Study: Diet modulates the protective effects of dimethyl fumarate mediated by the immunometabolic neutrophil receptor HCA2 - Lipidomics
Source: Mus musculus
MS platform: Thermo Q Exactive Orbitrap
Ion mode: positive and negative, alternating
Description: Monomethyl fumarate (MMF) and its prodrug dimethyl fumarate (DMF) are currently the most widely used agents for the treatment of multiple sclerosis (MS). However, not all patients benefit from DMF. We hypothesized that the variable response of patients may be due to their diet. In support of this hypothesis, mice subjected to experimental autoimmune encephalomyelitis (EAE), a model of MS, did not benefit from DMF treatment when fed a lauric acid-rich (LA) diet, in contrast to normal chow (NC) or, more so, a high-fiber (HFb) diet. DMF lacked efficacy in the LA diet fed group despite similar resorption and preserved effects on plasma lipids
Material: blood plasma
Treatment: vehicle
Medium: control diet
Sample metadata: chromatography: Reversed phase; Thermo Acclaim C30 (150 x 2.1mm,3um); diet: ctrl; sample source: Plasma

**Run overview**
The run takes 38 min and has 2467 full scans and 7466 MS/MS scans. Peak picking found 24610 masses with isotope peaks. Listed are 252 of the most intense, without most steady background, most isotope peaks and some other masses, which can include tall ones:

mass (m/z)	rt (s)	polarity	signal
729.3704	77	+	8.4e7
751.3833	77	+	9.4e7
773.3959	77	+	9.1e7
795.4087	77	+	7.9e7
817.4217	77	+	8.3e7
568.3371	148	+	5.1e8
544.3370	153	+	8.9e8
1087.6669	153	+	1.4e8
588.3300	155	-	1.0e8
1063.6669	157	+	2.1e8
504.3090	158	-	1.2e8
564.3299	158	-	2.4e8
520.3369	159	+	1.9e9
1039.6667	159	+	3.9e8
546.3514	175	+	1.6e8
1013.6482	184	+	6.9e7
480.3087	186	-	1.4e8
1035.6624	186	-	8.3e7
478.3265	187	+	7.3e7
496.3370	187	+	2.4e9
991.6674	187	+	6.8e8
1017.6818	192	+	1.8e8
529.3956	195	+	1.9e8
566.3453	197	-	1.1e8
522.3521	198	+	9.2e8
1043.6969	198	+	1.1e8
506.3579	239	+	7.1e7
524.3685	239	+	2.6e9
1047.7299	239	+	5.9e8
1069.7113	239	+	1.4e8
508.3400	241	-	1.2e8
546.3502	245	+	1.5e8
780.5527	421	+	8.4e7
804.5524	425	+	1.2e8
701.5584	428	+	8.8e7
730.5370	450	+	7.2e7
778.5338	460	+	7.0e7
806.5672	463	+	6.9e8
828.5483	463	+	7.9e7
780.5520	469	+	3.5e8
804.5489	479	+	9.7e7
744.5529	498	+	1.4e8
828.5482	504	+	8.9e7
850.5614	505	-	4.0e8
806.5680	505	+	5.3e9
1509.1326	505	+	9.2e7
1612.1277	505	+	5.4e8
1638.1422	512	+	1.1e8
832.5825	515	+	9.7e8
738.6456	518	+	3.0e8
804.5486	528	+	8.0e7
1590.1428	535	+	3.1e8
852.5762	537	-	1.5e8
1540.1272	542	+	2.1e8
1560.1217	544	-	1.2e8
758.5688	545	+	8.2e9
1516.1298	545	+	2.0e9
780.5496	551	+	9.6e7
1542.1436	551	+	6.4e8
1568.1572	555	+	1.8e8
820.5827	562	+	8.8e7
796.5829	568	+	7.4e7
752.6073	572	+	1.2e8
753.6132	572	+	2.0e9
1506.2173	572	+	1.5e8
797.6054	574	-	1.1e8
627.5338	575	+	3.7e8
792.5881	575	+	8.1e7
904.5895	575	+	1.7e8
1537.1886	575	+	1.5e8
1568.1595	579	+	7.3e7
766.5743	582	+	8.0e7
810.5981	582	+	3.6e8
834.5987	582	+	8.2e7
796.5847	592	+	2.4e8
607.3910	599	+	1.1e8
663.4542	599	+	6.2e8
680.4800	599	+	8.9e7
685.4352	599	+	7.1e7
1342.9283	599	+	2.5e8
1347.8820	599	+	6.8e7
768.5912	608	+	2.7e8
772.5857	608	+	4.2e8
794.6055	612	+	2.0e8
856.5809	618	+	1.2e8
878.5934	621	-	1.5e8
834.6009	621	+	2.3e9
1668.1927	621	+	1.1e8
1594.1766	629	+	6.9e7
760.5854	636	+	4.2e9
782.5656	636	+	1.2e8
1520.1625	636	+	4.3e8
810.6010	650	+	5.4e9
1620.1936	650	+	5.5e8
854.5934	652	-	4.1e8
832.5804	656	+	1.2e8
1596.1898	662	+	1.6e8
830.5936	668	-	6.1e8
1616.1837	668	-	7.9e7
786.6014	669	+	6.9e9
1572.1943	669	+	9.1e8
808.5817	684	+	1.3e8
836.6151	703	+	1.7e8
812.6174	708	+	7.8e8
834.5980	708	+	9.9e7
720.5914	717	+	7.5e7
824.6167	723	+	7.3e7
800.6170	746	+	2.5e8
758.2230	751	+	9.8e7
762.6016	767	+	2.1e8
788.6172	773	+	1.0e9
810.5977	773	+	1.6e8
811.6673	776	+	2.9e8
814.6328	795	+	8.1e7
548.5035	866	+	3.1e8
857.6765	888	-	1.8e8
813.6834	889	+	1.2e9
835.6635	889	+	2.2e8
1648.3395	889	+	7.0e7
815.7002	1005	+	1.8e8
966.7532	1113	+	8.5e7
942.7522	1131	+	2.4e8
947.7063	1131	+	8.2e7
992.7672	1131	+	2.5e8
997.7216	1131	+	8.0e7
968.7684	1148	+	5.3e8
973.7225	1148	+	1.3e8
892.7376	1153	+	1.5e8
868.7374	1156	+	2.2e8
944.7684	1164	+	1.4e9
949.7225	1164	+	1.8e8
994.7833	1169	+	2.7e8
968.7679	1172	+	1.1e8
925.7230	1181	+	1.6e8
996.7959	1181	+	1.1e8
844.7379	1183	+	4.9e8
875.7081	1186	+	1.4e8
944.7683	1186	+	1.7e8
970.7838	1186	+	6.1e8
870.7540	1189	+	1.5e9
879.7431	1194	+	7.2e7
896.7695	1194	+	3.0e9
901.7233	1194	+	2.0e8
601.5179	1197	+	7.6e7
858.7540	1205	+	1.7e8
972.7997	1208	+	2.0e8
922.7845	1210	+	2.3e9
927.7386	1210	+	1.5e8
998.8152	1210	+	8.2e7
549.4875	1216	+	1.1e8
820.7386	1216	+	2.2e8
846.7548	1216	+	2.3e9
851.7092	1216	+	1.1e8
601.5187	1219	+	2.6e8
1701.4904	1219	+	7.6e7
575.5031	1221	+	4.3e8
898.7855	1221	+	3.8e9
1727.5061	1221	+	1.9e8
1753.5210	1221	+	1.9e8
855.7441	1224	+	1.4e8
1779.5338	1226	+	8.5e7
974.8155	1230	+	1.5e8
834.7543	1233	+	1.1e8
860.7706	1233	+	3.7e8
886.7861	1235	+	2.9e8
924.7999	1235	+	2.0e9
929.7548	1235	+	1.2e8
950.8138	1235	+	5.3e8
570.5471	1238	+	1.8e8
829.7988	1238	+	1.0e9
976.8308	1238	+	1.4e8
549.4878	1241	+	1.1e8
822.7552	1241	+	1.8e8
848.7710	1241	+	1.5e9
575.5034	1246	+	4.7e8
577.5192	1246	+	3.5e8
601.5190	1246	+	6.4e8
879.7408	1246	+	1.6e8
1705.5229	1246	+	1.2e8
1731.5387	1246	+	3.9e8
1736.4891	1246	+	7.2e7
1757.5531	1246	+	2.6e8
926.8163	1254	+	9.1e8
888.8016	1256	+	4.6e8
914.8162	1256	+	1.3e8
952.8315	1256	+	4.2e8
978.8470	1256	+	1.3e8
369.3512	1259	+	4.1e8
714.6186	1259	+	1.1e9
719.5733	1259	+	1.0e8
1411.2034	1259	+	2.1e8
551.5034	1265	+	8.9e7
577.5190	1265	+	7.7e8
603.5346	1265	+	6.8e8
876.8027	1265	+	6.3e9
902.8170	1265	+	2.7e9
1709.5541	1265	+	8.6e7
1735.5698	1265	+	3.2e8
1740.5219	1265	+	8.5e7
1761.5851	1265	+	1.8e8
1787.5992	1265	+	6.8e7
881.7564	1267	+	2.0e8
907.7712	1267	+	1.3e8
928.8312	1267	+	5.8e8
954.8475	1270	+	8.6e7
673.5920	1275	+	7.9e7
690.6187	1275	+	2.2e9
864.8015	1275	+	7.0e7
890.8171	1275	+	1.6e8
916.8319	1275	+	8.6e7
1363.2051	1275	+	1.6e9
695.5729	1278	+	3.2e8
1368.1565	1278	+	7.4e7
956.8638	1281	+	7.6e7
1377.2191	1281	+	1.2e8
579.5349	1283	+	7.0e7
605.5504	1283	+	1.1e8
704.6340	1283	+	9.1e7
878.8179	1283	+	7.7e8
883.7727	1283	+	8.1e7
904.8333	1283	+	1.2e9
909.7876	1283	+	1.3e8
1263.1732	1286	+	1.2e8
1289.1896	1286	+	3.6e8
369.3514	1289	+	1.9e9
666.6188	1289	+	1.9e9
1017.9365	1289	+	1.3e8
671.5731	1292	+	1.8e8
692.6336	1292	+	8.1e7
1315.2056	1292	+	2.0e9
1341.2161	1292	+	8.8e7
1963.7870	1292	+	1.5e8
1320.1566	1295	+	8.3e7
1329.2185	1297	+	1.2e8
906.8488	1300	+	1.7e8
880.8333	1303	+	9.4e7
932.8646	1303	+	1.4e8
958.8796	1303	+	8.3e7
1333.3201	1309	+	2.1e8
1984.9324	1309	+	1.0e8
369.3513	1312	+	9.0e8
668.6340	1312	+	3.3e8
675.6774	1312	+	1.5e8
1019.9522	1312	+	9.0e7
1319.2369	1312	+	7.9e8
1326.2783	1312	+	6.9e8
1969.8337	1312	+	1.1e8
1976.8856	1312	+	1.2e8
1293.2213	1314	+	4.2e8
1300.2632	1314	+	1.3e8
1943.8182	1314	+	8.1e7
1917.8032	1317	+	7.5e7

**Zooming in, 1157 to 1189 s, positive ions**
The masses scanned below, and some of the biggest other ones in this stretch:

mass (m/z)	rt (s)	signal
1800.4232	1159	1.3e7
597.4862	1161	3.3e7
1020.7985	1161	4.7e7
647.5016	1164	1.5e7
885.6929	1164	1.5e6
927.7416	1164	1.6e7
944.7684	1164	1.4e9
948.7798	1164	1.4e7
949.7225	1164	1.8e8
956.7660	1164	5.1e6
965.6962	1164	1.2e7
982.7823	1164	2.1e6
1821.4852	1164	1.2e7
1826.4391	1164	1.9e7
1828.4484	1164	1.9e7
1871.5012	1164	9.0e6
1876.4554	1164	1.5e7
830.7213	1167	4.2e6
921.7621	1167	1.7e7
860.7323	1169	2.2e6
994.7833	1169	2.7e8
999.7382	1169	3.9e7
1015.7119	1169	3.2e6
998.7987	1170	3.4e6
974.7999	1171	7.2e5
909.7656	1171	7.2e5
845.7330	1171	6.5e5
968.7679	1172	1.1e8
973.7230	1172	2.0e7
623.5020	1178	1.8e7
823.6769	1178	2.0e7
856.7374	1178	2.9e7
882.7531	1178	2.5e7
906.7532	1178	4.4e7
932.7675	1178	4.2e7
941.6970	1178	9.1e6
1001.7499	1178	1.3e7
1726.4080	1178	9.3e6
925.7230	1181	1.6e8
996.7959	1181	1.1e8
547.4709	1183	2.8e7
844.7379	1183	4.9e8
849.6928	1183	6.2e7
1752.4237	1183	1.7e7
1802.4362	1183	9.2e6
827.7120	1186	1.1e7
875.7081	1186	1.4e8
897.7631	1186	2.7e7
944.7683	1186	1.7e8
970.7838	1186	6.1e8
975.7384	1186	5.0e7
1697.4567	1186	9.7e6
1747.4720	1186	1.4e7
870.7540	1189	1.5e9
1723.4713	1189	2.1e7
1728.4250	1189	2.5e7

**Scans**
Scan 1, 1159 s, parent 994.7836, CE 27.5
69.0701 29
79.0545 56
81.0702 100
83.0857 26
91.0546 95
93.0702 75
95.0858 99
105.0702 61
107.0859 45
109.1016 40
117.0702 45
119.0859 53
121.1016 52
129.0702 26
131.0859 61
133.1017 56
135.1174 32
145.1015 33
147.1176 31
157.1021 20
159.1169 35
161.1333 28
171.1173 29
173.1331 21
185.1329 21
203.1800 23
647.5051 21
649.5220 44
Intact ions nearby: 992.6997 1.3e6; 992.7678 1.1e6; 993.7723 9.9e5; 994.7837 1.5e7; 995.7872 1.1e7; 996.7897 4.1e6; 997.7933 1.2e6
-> Level 3: TG 62:13 | C65H100O6 | [M+NH4]+.
Assigned peaks: m/z 69.0701 C5H9+; m/z 79.0545 C6H7+; m/z 81.0702 C6H9+; m/z 83.0857 C6H11+; m/z 91.0546 C7H7+; m/z 93.0702 C7H9+; m/z 95.0858 C7H11+; m/z 105.0702 C8H9+; m/z 107.0859 C8H11+; m/z 109.1016 C8H13+; m/z 117.0702 C9H9+; m/z 119.0859 C9H11+; m/z 121.1016 C9H13+; m/z 129.0702 C10H9+; m/z 131.0859 C10H11+; m/z 133.1017 C10H13+; m/z 135.1174 C10H15+; m/z 145.1015 C11H13+; m/z 147.1176 C11H15+; m/z 157.1021 C12H13+; m/z 159.1169 C12H15+; m/z 161.1333 C12H17+; m/z 171.1173 C13H15+; m/z 173.1331 C13H17+; m/z 185.1329 C14H17+; m/z 203.1800 C15H23+; m/z 647.5051 C43H67O4+; m/z 649.5220 C43H69O4+

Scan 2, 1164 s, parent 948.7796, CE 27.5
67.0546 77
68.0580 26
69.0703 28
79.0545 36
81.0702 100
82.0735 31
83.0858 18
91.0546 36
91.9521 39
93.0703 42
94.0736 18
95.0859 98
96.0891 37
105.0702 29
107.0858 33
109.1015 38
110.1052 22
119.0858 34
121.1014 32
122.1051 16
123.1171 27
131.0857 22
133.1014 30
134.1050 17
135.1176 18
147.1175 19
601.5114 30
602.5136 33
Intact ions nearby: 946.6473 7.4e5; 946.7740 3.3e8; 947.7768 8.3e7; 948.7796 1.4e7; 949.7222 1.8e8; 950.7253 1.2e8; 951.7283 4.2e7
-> Low-mass fragments fit 147.1175 C11H15+, 135.1176 C10H15+, 133.1014 C10H13+, 131.0857 C10H11+, 123.1171 C9H15+, 121.1014 C9H13+, 119.0858 C9H11+, 109.1015 C8H13+, 107.0858 C8H11+, 105.0702 C8H9+, 95.0859 C7H11+, 93.0703 C7H9+, 91.0546 C7H7+, 83.0858 C6H11+, 81.0702 C6H9+, 79.0545 C6H7+, 69.0703 C5H9+, 67.0546 C5H7+. Possible markers: 91.0546 (benzyl or tropylium).

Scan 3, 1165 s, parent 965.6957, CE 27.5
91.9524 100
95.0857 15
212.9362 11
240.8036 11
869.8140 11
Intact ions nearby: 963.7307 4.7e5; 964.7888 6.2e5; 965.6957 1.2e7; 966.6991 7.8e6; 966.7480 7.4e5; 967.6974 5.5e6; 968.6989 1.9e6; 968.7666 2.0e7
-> The ion is C61H98KO6+. This ion alone may not settle the call. Some main peaks are unassigned, so the spectrum may be mixed.

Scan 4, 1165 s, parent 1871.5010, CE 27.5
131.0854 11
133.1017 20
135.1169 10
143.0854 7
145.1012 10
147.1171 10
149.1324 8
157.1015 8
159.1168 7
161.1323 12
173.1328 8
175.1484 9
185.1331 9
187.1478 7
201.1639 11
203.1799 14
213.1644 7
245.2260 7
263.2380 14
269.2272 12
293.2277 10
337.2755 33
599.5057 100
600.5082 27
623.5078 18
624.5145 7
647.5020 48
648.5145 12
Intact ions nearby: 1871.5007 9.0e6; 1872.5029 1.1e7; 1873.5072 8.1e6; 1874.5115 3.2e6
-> Best ion formula, uncertain: C122H200NO12+. This ion alone may not settle the call. Some main peaks are unassigned, so the spectrum may be mixed.

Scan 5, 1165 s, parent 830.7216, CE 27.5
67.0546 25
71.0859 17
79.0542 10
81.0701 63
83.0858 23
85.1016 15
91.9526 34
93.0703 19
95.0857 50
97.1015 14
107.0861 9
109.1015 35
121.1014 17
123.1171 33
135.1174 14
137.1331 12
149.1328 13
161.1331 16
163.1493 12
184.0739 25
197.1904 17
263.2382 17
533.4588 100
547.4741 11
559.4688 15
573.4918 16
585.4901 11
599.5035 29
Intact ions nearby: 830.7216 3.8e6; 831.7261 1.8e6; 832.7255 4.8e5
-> [M+NH4]+ of TG 49:4, C52H92O6 (rule-based lipid annotation).
Assigned peaks: m/z 67.0546 C5H7+; m/z 71.0859 C5H11+; m/z 79.0542 C6H7+; m/z 81.0701 C6H9+; m/z 83.0858 C6H11+; m/z 85.1016 C6H13+; m/z 93.0703 C7H9+; m/z 95.0857 C7H11+; m/z 97.1015 C7H13+; m/z 107.0861 C8H11+; m/z 109.1015 C8H13+; m/z 121.1014 C9H13+; m/z 123.1171 C9H15+; m/z 135.1174 C10H15+; m/z 137.1331 C10H17+; m/z 149.1328 C11H17+; m/z 161.1331 C12H17+; m/z 163.1493 C12H19+; m/z 197.1904 C13H25O+; m/z 263.2382 C18H31O+; m/z 533.4588 C34H61O4+; m/z 547.4741 C35H63O4+; m/z 573.4918 C37H65O4+; m/z 585.4901 C38H65O4+; m/z 599.5035 C39H67O4+

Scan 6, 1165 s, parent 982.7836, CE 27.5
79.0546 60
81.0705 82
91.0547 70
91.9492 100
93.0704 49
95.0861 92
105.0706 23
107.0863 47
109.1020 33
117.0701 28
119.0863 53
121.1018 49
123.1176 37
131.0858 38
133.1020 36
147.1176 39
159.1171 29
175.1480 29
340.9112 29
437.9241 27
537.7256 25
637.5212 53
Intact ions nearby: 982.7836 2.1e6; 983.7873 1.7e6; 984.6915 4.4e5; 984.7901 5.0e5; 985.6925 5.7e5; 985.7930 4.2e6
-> The ion is C64H104NO6+. A better scan would help confirm this. Estimated probability 0.98.
Assigned peaks: m/z 79.0546 C6H7+; m/z 81.0705 C6H9+; m/z 91.0547 C7H7+; m/z 93.0704 C7H9+; m/z 95.0861 C7H11+; m/z 105.0706 C8H9+; m/z 107.0863 C8H11+; m/z 109.1020 C8H13+; m/z 117.0701 C9H9+; m/z 119.0863 C9H11+; m/z 121.1018 C9H13+; m/z 123.1176 C9H15+; m/z 131.0858 C10H11+; m/z 133.1020 C10H13+; m/z 147.1176 C11H15+; m/z 159.1171 C12H15+; m/z 175.1480 C13H19+; m/z 637.5212 C42H69O4+

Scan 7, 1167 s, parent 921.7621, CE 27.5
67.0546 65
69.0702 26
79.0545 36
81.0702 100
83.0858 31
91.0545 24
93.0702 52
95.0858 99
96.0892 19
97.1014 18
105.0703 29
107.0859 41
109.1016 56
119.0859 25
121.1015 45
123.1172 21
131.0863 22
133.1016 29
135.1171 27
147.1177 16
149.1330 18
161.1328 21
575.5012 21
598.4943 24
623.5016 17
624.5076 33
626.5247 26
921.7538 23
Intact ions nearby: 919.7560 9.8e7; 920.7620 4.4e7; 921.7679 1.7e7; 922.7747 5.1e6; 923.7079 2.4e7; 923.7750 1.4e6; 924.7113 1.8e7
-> Low-mass fragments fit 161.1328 C12H17+, 149.1330 C11H17+, 147.1177 C11H15+, 135.1171 C10H15+, 133.1016 C10H13+, 131.0863 C10H11+, 123.1172 C9H15+, 121.1015 C9H13+, 119.0859 C9H11+, 109.1016 C8H13+, 107.0859 C8H11+, 105.0703 C8H9+, 97.1014 C7H13+, 95.0858 C7H11+, 93.0702 C7H9+, 91.0545 C7H7+, 83.0858 C6H11+, 81.0702 C6H9+, 79.0545 C6H7+, 69.0702 C5H9+, 67.0546 C5H7+. Possible markers: 91.0545 (benzyl or tropylium).

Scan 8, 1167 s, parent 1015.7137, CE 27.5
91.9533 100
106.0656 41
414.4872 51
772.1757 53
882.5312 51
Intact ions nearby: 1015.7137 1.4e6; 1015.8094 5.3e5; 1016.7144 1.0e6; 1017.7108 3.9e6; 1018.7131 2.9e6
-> Comes out with scan 1, and the two masses fit one molecule, C65H100O6, as [M+NH4]+ there and [M+K]+ here. The ion is then C65H100KO6+.

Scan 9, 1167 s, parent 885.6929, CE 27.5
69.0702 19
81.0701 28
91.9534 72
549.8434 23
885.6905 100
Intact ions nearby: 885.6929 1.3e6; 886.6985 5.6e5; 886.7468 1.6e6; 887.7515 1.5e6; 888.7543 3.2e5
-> Best ion formula, uncertain: C56H94NaO6+. This ion alone may not settle the call.

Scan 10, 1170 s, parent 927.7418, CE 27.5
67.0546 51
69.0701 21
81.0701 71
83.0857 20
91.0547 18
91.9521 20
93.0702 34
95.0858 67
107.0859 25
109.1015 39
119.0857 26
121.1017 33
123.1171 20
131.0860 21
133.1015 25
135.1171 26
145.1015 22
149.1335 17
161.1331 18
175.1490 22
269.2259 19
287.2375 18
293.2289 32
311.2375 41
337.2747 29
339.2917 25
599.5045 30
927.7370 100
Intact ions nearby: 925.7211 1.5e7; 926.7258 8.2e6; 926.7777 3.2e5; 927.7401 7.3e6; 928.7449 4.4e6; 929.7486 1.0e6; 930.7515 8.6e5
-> Appears at about the same time as scan 3, and the two masses fit one molecule, C61H98O6, as [M+K]+ there and [M+H]+ here. Without that clue: Low-mass fragments fit 161.1331 C12H17+, 149.1335 C11H17+, 145.1015 C11H13+, 135.1171 C10H15+, 133.1015 C10H13+, 131.0860 C10H11+, 123.1171 C9H15+, 121.1017 C9H13+, 119.0857 C9H11+, 109.1015 C8H13+, 107.0859 C8H11+, 95.0858 C7H11+, 93.0702 C7H9+, 91.0547 C7H7+, 83.0857 C6H11+, 81.0701 C6H9+, 69.0701 C5H9+, 67.0546 C5H7+. Possible markers: 91.0547 (benzyl or tropylium).

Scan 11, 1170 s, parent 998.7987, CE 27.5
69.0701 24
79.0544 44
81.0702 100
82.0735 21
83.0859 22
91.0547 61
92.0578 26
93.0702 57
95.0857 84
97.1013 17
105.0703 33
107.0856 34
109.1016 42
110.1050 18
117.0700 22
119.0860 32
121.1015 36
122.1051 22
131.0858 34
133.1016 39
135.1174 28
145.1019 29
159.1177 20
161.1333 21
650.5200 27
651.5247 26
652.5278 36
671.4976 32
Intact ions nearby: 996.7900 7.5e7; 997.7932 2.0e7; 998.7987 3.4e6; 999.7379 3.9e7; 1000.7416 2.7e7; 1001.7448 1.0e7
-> Low-mass fragments fit 161.1333 C12H17+, 159.1177 C12H15+, 145.1019 C11H13+, 135.1174 C10H15+, 133.1016 C10H13+, 131.0858 C10H11+, 121.1015 C9H13+, 119.0860 C9H11+, 117.0700 C9H9+, 109.1016 C8H13+, 107.0856 C8H11+, 105.0703 C8H9+, 97.1013 C7H13+, 95.0857 C7H11+, 93.0702 C7H9+, 91.0547 C7H7+, 83.0859 C6H11+, 81.0702 C6H9+, 79.0544 C6H7+, 69.0701 C5H9+. Possible markers: 91.0547 (benzyl or tropylium).

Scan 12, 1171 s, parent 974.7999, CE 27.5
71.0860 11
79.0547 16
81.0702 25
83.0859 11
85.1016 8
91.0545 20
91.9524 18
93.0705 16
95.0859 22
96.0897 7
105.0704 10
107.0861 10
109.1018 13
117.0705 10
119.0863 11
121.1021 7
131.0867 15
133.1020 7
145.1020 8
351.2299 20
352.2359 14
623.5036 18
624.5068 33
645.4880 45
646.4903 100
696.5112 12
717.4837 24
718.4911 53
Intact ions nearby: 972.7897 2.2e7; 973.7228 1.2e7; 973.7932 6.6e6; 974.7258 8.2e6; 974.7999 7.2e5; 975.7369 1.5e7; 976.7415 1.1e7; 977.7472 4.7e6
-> Low-mass fragments fit 145.1020 C11H13+, 133.1020 C10H13+, 131.0867 C10H11+, 121.1021 C9H13+, 119.0863 C9H11+, 117.0705 C9H9+, 109.1018 C8H13+, 107.0861 C8H11+, 105.0704 C8H9+, 95.0859 C7H11+, 93.0705 C7H9+, 91.0545 C7H7+, 85.1016 C6H13+, 83.0859 C6H11+, 81.0702 C6H9+, 79.0547 C6H7+, 71.0860 C5H11+. Possible markers: 91.0545 (benzyl or tropylium). The spectrum may be mixed.

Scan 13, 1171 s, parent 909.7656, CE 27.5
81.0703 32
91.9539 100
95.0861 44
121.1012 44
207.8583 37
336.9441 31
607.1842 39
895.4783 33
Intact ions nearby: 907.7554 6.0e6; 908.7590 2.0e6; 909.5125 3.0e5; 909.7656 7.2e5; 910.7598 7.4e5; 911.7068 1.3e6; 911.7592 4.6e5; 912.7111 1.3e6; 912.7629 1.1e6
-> Best ion formula, uncertain: C57H101N2O6+. This ion alone may not settle the call. Some main peaks are unassigned, so the spectrum may be mixed.

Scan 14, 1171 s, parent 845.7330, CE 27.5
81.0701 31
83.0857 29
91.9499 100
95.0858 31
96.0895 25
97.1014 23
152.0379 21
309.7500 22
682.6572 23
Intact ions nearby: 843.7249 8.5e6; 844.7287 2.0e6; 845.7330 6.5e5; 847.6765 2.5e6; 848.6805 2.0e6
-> Low-mass fragments fit 97.1014 C7H13+, 95.0858 C7H11+, 83.0857 C6H11+, 81.0701 C6H9+.

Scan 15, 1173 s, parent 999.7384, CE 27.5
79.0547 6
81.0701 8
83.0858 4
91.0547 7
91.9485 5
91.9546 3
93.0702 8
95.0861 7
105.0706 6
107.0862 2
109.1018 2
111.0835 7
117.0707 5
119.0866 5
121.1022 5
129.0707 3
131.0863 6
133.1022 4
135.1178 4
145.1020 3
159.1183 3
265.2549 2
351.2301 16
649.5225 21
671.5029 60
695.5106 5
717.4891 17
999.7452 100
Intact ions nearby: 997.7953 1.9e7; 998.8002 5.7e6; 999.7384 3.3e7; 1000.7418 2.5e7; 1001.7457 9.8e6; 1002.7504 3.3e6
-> This mass peaks at the same time as that of scan 1, and together they fit one molecule, C65H100O6, as [M+NH4]+ there and [M+Na]+ here. So this ion is probably C65H100NaO6+.
Assigned peaks: m/z 79.0547 C6H7+; m/z 81.0701 C6H9+; m/z 83.0858 C6H11+; m/z 91.0547 C7H7+; m/z 93.0702 C7H9+; m/z 95.0861 C7H11+; m/z 105.0706 C8H9+; m/z 109.1018 C8H13+; m/z 117.0707 C9H9+; m/z 119.0866 C9H11+; m/z 121.1022 C9H13+; m/z 129.0707 C10H9+; m/z 131.0863 C10H11+; m/z 133.1022 C10H13+; m/z 135.1178 C10H15+; m/z 145.1020 C11H13+; m/z 159.1183 C12H15+; m/z 265.2549 C18H33O+; m/z 351.2301 C22H32NaO2+; m/z 695.5106 C47H67O4+; m/z 999.7452 C65H100NaO6+ (precursor)

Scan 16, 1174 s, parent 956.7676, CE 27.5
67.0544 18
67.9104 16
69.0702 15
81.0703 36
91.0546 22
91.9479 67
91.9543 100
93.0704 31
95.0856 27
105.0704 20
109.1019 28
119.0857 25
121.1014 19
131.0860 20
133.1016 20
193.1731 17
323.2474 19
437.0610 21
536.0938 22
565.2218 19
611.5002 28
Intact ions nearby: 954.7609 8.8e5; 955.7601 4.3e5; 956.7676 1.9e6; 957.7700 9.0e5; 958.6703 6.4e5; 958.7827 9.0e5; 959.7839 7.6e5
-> Low-mass fragments fit 133.1016 C10H13+, 131.0860 C10H11+, 121.1014 C9H13+, 119.0857 C9H11+, 109.1019 C8H13+, 105.0704 C8H9+, 95.0856 C7H11+, 93.0704 C7H9+, 91.0546 C7H7+, 81.0703 C6H9+, 69.0702 C5H9+, 67.0544 C5H7+. Possible markers: 91.0546 (benzyl or tropylium).

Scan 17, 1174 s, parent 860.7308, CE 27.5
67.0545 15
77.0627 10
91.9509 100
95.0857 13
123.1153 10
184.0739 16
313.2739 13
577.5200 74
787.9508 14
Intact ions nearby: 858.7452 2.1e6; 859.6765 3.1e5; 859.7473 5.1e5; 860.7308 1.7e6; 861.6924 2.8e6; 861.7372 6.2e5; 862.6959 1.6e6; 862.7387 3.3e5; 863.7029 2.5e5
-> Low-mass fragments fit 95.0857 C7H11+, 67.0545 C5H7+.

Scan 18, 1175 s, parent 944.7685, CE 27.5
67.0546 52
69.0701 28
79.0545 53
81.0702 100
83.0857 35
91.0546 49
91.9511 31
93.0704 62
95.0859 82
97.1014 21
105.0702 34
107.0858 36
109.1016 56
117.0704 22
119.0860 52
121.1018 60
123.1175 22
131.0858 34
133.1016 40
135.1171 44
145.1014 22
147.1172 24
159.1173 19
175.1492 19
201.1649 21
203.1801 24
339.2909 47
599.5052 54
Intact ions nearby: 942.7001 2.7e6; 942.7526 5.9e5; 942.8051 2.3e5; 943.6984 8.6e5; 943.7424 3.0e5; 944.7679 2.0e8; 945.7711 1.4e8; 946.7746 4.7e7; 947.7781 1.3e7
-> Elutes with scan 3, and together they fit one molecule, C61H98O6, as [M+K]+ there and [M+NH4]+ here. The ion is then C61H102NO6+.
Assigned peaks: m/z 67.0546 C5H7+; m/z 69.0701 C5H9+; m/z 79.0545 C6H7+; m/z 81.0702 C6H9+; m/z 83.0857 C6H11+; m/z 91.0546 C7H7+; m/z 93.0704 C7H9+; m/z 95.0859 C7H11+; m/z 97.1014 C7H13+; m/z 105.0702 C8H9+; m/z 107.0858 C8H11+; m/z 109.1016 C8H13+; m/z 117.0704 C9H9+; m/z 119.0860 C9H11+; m/z 121.1018 C9H13+; m/z 123.1175 C9H15+; m/z 131.0858 C10H11+; m/z 133.1016 C10H13+; m/z 135.1171 C10H15+; m/z 145.1014 C11H13+; m/z 147.1172 C11H15+; m/z 159.1173 C12H15+; m/z 175.1492 C13H19+; m/z 201.1649 C15H21+; m/z 203.1801 C15H23+; m/z 339.2909 C21H39O3+; m/z 599.5052 C39H67O4+

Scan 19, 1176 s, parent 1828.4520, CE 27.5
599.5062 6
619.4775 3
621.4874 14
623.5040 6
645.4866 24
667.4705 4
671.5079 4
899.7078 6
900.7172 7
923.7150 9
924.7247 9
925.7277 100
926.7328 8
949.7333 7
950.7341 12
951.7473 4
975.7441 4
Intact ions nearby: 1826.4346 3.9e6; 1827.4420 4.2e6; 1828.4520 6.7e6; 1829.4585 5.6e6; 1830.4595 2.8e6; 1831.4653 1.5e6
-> Best ion formula, uncertain: C118H196NaO12+. This ion alone may not settle the call. Some main peaks are unassigned, so the spectrum may be mixed.

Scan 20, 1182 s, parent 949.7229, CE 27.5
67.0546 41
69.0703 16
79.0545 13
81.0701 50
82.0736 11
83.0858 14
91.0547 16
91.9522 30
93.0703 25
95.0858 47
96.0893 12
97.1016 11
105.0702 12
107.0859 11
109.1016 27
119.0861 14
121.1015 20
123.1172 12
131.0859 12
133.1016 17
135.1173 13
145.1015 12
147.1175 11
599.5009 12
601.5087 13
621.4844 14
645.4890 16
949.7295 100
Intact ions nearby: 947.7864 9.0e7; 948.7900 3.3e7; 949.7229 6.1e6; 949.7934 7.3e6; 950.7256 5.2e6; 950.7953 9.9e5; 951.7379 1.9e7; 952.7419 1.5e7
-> Appears at about the same time as scan 18, and together they fit one molecule, C61H98O6, as [M+NH4]+ there and [M+Na]+ here. The ion is then C61H98NaO6+.
Assigned peaks: m/z 67.0546 C5H7+; m/z 69.0703 C5H9+; m/z 79.0545 C6H7+; m/z 81.0701 C6H9+; m/z 83.0858 C6H11+; m/z 91.0547 C7H7+; m/z 93.0703 C7H9+; m/z 95.0858 C7H11+; m/z 97.1016 C7H13+; m/z 105.0702 C8H9+; m/z 107.0859 C8H11+; m/z 109.1016 C8H13+; m/z 119.0861 C9H11+; m/z 121.1015 C9H13+; m/z 123.1172 C9H15+; m/z 131.0859 C10H11+; m/z 133.1016 C10H13+; m/z 135.1173 C10H15+; m/z 145.1015 C11H13+; m/z 147.1175 C11H15+; m/z 621.4844 C39H66NaO4+; m/z 949.7295 C61H98NaO6+ (precursor)

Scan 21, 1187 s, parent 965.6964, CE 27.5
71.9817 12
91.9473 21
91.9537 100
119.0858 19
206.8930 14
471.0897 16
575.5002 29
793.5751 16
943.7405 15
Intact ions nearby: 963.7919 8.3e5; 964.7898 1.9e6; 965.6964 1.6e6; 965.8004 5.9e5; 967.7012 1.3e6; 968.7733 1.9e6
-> Appears at about the same time as scan 18, and together they fit one molecule, C61H98O6, as [M+NH4]+ there and [M+K]+ here. That would make the ion C61H98KO6+.

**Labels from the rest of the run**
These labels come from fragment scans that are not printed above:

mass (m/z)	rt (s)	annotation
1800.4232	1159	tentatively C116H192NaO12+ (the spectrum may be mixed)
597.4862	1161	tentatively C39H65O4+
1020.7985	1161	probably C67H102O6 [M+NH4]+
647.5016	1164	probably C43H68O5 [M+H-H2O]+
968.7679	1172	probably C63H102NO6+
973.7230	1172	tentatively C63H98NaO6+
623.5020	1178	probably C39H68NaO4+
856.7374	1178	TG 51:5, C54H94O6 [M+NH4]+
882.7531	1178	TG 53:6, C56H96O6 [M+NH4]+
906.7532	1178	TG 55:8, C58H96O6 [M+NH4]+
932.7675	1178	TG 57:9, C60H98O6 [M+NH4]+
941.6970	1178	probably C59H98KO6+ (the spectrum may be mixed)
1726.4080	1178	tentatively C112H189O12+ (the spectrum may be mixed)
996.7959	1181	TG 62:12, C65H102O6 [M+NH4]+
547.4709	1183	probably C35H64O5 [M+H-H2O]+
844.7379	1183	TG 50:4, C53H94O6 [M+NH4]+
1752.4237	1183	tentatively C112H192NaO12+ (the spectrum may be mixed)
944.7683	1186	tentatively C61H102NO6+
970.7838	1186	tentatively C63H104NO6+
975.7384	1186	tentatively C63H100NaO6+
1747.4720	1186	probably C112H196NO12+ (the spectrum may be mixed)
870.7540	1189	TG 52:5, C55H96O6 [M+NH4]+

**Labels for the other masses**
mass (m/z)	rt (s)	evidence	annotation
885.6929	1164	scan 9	tentatively C56H94NaO6+
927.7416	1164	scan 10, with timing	probably [M+H]+ of the molecule that gives 944.7684 (C61H98O6)
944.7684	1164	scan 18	probably C61H98O6 [M+NH4]+
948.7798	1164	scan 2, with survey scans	probably an isotope peak of 944.7684
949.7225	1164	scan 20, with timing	probably [M+Na]+ of the molecule that gives 944.7684 (C61H98O6)
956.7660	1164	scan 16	unassigned
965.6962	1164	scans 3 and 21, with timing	probably [M+K]+ of the molecule that gives 944.7684 (C61H98O6)
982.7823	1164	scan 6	probably C64H104NO6+
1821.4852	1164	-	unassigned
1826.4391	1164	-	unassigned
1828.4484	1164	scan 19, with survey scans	probably an isotope peak of 1826.4391, and not the ion that its scan alone suggests
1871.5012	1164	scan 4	tentatively C122H200NO12+ (the spectrum may be mixed)
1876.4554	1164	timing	probably [2M+Na]+ of the molecule that gives 944.7684 (C61H98O6)
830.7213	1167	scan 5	TG 49:4, C52H92O6 [M+NH4]+
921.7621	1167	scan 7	unassigned
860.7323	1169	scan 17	unassigned
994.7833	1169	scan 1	TG 62:13, C65H100O6 [M+NH4]+
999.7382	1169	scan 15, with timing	probably [M+Na]+ of the molecule that gives 994.7833 (TG 62:13)
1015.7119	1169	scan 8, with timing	probably [M+K]+ of the molecule that gives 994.7833 (TG 62:13)
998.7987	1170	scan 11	unassigned
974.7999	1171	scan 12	unassigned
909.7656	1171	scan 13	tentatively C57H101N2O6+ (the spectrum may be mixed)
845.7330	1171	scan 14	unassigned
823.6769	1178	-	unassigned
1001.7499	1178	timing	probably [M+Na]+ of the molecule that gives 996.7959 (TG 62:12)
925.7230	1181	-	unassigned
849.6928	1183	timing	probably [M+Na]+ of the molecule that gives 844.7379 (TG 50:4)
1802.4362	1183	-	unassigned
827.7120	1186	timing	probably [M+H]+ of the molecule that gives 844.7379 (TG 50:4)
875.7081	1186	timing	probably [M+Na]+ of the molecule that gives 870.7540 (TG 52:5)
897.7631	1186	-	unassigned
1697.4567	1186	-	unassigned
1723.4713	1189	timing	probably [2M+NH4]+ of the molecule that gives 870.7540 (TG 52:5)
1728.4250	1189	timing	probably [2M+Na]+ of the molecule that gives 870.7540 (TG 52:5)

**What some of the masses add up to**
- At 1164 s, 5 masses probably come from one molecule, C61H98O6: 944.7684 [M+NH4]+, 927.7416 [M+H]+, 949.7225 [M+Na]+, 965.6962 [M+K]+ and 1876.4554 [2M+Na]+.
- At 1169 s, 3 masses probably come from one molecule, TG 62:13 (C65H100O6): 994.7833 [M+NH4]+, 999.7382 [M+Na]+ and 1015.7119 [M+K]+.
- At 1181 s, 2 masses probably come from one molecule, TG 62:12 (C65H102O6): 996.7959 [M+NH4]+ and 1001.7499 [M+Na]+.
- At 1183 s, 3 masses probably come from one molecule, TG 50:4 (C53H94O6): 844.7379 [M+NH4]+, 827.7120 [M+H]+ and 849.6928 [M+Na]+.
- At 1189 s, 4 masses probably come from one molecule, TG 52:5 (C55H96O6): 870.7540 [M+NH4]+, 875.7081 [M+Na]+, 1728.4250 [2M+Na]+ and 1723.4713 [2M+NH4]+.